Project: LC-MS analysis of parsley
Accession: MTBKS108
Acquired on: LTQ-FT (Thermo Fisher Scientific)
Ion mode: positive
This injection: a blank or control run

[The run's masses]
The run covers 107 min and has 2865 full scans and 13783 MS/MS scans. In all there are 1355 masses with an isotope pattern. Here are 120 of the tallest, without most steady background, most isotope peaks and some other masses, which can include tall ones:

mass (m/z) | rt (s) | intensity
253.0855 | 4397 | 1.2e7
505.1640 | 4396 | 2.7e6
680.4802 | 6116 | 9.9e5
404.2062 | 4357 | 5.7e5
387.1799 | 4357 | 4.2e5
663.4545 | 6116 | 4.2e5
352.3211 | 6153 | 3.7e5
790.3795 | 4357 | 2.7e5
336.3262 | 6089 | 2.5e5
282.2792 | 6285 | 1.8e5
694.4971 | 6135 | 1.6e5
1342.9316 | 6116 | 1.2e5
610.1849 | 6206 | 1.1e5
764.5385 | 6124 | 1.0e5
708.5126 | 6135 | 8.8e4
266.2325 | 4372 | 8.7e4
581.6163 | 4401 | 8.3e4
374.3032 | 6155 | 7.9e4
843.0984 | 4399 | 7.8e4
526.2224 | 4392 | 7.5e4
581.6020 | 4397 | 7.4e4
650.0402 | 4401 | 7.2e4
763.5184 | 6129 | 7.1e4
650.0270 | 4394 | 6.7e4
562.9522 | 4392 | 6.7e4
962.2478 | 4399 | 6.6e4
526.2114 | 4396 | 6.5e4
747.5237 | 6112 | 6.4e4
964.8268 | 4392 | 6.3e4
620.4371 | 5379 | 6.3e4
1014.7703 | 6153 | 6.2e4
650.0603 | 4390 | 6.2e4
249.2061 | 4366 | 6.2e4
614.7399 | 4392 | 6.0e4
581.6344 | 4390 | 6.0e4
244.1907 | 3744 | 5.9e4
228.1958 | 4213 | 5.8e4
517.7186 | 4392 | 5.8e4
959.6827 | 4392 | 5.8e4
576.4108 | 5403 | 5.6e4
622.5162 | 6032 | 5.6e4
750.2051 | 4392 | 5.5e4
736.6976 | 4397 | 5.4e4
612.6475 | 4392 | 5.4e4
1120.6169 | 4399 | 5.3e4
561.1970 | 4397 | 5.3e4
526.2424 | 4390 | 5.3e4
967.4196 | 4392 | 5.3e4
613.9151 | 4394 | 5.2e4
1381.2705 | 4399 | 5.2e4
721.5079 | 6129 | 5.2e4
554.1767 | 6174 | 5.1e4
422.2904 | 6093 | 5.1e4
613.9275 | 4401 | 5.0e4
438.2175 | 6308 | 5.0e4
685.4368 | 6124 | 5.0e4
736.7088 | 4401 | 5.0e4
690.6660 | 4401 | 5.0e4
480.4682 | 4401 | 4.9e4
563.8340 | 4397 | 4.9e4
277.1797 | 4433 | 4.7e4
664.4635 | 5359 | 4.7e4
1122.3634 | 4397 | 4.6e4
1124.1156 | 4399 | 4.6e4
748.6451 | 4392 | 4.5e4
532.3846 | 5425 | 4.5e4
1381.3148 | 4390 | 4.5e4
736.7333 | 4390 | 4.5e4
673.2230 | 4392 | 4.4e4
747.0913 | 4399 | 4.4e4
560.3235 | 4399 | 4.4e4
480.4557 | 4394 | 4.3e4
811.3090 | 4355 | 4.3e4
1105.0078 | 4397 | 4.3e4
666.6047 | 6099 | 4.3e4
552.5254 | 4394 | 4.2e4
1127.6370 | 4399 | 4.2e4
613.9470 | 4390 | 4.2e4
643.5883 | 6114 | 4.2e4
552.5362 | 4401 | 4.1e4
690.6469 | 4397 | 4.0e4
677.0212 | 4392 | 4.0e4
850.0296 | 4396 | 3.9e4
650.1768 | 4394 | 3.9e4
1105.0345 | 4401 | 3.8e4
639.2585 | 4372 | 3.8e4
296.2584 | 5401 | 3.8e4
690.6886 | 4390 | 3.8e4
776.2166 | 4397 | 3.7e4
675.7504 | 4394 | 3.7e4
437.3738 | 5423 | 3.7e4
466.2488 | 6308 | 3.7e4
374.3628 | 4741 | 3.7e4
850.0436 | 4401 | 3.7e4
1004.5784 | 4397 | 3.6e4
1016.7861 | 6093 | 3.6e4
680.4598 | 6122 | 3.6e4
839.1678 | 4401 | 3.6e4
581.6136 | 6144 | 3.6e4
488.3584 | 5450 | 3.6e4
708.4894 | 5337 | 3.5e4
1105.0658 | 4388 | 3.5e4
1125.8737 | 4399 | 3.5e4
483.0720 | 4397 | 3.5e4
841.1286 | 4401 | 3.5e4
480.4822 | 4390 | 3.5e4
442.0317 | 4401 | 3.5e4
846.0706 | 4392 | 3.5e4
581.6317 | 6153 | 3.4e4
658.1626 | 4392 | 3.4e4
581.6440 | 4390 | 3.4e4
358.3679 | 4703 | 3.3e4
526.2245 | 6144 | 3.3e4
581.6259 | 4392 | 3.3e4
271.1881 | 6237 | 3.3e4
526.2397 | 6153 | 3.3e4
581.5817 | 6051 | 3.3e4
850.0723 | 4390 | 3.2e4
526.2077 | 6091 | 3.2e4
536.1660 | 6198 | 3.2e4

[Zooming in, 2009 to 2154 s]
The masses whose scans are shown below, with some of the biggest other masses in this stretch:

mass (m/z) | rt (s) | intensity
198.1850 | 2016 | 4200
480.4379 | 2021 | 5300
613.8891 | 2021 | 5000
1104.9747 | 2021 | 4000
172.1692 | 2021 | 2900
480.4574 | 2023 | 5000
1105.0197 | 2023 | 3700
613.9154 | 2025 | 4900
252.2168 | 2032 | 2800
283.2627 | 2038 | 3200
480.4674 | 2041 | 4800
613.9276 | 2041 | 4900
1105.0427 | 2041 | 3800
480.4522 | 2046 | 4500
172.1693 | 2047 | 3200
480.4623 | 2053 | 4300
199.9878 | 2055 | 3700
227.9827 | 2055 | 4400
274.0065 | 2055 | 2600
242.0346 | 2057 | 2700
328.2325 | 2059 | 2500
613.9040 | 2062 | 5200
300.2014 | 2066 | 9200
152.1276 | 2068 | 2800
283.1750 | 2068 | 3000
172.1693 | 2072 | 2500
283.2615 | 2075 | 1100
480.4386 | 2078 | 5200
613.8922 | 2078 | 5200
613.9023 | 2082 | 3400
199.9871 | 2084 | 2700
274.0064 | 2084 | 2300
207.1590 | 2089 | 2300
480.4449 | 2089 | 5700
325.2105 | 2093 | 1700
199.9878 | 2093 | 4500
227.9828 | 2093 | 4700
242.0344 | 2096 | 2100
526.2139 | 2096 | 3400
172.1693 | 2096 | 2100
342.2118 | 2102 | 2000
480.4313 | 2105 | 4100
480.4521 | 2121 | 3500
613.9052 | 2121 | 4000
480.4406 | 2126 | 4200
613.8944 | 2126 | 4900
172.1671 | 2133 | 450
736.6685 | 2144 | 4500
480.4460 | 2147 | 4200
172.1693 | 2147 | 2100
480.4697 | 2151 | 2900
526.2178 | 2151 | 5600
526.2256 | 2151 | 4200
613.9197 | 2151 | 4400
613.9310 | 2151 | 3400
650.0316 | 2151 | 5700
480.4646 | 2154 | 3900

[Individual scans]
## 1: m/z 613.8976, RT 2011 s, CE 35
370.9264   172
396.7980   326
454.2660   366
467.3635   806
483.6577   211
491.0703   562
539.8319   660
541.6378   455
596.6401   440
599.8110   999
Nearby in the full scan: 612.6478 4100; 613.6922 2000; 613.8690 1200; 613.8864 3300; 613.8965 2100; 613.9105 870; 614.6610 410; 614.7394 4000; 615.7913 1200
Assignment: Reads as inorganic or metal-containing ion. Confidence 0.65. The spectrum may be mixed.

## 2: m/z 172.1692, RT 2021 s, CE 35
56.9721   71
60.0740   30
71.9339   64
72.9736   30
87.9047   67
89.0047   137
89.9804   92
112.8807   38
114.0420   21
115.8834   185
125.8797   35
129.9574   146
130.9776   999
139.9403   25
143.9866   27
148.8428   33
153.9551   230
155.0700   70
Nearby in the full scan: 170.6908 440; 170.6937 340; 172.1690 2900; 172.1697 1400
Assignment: Best ion formula, uncertain: C10H22NO+. Much of the strong signal is not assigned to this ion.

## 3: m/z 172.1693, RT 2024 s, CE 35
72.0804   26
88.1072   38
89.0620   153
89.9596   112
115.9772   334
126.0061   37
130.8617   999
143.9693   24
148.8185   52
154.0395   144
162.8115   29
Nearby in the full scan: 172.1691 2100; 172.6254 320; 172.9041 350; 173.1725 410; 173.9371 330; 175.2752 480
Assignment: Best ion formula, uncertain: C10H22NO+. A better scan would help confirm this. Much of the strong signal is not assigned to this ion.

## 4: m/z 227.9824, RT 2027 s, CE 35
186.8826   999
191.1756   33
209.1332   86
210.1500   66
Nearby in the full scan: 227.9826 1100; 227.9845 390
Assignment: Reads as inorganic or metal-containing ion. Confidence 0.80.

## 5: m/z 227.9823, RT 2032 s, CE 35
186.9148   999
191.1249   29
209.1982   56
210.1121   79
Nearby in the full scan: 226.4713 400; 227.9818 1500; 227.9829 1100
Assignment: Reads as inorganic or metal-containing ion. A better scan would help confirm this. Confidence 0.78.

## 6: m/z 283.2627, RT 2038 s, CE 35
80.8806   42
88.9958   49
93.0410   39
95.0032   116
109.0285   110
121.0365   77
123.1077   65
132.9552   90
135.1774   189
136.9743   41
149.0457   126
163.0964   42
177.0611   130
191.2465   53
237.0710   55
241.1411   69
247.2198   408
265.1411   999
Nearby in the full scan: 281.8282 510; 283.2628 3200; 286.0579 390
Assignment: No confident match or formula.

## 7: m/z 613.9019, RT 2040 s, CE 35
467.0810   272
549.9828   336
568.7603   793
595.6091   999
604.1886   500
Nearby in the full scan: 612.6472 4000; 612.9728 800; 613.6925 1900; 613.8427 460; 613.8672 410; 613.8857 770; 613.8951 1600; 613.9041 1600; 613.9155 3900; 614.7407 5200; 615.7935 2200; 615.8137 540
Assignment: Reads as inorganic or metal-containing ion. Confidence 0.65. The spectrum may be mixed.

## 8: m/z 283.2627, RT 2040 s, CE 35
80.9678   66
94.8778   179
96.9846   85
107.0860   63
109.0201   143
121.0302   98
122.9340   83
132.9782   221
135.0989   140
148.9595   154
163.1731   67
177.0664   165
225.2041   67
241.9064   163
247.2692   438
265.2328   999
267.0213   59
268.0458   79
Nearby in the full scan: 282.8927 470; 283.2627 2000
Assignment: Best ion formula, uncertain: C18H35O2+. Much of the strong signal is not assigned to this ion.

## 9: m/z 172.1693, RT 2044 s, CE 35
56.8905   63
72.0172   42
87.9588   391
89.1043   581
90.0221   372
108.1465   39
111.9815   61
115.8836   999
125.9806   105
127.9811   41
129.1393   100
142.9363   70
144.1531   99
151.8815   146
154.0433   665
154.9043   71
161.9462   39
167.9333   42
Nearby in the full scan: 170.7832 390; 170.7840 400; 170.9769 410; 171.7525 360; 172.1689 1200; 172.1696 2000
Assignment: Best ion formula, uncertain: C10H22NO+. Much of the strong signal is not assigned to this ion.

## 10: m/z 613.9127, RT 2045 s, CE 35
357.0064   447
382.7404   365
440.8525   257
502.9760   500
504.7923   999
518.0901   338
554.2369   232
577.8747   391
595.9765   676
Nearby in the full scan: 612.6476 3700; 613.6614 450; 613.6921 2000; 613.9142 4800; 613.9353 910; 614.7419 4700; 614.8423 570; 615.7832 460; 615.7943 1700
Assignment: Reads as inorganic or metal-containing ion. Confidence 0.65.

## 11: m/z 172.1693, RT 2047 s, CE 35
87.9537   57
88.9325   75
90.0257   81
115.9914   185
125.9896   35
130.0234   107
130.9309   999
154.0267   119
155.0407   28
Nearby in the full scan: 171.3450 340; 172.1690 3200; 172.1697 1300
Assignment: Best ion formula, uncertain: C10H22NO+. Much of the strong signal is not assigned to this ion.

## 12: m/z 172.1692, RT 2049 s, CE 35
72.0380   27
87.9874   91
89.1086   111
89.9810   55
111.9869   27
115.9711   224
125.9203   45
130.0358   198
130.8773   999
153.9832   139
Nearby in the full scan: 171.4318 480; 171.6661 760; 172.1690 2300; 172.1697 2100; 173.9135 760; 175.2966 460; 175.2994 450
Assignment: Best ion formula, uncertain: C10H22NO+. Much of the strong signal is not assigned to this ion. The spectrum may be mixed.

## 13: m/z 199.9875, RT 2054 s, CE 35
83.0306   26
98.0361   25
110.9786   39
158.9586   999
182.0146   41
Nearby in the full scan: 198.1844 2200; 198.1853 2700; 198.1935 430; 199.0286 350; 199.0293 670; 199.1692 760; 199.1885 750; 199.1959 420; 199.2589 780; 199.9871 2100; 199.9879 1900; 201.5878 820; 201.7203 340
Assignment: Reads as inorganic or metal-containing ion. A better scan would help confirm this. Confidence 0.78. The spectrum may be mixed.

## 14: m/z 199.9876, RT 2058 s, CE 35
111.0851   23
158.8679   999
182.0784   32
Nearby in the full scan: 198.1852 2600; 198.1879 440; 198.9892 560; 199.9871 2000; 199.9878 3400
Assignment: Reads as inorganic or metal-containing ion. Confidence 0.80.

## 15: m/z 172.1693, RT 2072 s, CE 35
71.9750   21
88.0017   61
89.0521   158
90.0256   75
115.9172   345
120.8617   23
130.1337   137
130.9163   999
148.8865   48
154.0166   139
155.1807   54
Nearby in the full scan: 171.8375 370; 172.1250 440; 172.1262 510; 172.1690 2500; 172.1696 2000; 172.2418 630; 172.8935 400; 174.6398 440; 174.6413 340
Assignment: Best ion formula, uncertain: C10H22NO+. Much of the strong signal is not assigned to this ion. The spectrum may be mixed.

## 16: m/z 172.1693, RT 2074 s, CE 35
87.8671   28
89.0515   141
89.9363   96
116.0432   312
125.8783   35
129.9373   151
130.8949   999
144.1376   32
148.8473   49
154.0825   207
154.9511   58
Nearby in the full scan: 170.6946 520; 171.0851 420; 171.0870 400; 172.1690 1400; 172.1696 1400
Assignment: Best ion formula, uncertain: C10H22NO+. A better scan would help confirm this. Much of the strong signal is not assigned to this ion.

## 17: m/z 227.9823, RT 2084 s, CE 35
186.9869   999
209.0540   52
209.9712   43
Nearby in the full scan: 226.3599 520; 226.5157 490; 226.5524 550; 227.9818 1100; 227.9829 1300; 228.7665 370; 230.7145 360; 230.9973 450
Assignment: Reads as inorganic or metal-containing ion. Confidence 0.65. The spectrum may be mixed.

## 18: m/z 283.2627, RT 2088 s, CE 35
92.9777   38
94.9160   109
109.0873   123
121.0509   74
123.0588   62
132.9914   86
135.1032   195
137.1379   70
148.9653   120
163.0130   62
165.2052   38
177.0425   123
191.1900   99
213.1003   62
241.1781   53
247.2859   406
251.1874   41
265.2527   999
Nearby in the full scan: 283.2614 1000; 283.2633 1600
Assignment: Likely formula C18H34O2 ([M+H]+, ion C18H35O2+). Much of the strong signal is not assigned to this ion.

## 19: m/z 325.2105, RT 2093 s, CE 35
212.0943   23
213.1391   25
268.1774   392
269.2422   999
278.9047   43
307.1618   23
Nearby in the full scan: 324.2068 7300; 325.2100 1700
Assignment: Best ion formula, uncertain: C20H26N3O+. What was isolated is the M+1 isotope of that ion.

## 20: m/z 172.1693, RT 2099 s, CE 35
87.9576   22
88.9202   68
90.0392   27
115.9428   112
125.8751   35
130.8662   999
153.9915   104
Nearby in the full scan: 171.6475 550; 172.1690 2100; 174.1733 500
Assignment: Best ion formula, uncertain: C10H22NO+. A better scan would help confirm this. Much of the strong signal is not assigned to this ion.

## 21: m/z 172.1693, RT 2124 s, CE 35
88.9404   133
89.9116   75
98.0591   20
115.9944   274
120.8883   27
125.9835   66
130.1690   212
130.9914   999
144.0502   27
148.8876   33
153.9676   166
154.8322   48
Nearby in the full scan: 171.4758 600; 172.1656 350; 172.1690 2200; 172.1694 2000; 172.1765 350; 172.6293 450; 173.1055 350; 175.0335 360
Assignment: Best ion formula, uncertain: C10H22NO+. Much of the strong signal is not assigned to this ion. The spectrum may be mixed.

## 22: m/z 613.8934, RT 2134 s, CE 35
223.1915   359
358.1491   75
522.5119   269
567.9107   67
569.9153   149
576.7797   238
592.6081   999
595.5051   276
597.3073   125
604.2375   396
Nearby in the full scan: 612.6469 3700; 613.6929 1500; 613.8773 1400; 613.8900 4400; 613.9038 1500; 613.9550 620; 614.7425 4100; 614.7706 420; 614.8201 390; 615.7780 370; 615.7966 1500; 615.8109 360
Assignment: Reads as inorganic or metal-containing ion. Confidence 0.65. The spectrum may be mixed.

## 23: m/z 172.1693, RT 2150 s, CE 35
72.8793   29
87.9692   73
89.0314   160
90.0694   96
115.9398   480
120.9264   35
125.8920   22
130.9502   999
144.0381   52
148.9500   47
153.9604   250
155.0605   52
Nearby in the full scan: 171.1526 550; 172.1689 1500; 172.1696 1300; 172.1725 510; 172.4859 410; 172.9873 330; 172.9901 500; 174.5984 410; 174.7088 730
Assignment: Best ion formula, uncertain: C10H22NO+. Much of the strong signal is not assigned to this ion. The spectrum may be mixed.

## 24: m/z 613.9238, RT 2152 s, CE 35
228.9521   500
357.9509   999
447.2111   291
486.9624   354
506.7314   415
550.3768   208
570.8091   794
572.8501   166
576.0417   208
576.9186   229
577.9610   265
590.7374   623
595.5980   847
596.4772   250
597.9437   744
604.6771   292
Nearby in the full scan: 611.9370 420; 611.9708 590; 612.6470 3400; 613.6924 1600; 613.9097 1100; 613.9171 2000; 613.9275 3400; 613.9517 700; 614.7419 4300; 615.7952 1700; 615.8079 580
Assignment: Reads as inorganic or metal-containing ion. Confidence 0.65. The spectrum may be mixed.

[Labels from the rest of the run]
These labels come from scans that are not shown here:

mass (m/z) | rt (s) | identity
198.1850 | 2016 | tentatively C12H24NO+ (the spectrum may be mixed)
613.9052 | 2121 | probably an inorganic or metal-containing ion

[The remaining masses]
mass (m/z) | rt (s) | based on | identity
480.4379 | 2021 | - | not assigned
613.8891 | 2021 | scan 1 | probably an inorganic or metal-containing ion
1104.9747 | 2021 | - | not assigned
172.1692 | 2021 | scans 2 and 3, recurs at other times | tentatively C10H22NO+ (the spectrum may be mixed) (perhaps background, or a peak's tail)
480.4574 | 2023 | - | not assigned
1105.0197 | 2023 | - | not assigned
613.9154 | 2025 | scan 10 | probably an inorganic or metal-containing ion
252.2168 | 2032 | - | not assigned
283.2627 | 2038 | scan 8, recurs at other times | tentatively C18H35O2+ (the spectrum may be mixed) (perhaps background, or a peak's tail)
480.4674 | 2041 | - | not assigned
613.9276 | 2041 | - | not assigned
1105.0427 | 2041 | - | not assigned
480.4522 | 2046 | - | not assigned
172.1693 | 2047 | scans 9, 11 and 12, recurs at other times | tentatively C10H22NO+ (the spectrum may be mixed) (perhaps background, or a peak's tail)
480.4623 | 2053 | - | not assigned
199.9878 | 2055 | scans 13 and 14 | probably an inorganic or metal-containing ion
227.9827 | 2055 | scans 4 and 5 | probably an inorganic or metal-containing ion
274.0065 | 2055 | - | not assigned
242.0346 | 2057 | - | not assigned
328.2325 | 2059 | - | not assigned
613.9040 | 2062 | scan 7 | probably an inorganic or metal-containing ion
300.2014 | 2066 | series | likely a PEG-type polymer or detergent, in a series 44.026 Da apart in neutral mass
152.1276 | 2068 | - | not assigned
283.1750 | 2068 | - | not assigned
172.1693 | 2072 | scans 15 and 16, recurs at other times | tentatively C10H22NO+ (the spectrum may be mixed) (perhaps background, or a peak's tail)
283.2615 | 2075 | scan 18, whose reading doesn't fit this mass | not assigned
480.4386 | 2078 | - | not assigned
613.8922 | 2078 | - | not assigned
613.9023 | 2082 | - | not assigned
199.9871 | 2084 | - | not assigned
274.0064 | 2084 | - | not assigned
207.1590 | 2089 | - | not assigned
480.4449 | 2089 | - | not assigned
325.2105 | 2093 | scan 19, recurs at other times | perhaps an isotope peak of C20H26N3O+ (perhaps background, or a peak's tail)
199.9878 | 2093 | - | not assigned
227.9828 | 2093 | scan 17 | probably an inorganic or metal-containing ion
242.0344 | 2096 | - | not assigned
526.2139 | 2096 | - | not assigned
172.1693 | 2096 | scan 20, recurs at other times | tentatively C10H22NO+ (the spectrum may be mixed) (perhaps background, or a peak's tail)
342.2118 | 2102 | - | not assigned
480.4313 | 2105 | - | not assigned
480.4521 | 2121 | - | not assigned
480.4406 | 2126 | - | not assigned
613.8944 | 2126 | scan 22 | probably an inorganic or metal-containing ion
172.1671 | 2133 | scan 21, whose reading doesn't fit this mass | not assigned
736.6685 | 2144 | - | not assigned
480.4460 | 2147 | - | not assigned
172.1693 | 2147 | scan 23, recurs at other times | tentatively C10H22NO+ (the spectrum may be mixed) (perhaps background, or a peak's tail)
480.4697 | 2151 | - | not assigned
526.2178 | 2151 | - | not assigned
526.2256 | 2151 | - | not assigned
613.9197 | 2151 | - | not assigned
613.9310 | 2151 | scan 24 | probably an inorganic or metal-containing ion
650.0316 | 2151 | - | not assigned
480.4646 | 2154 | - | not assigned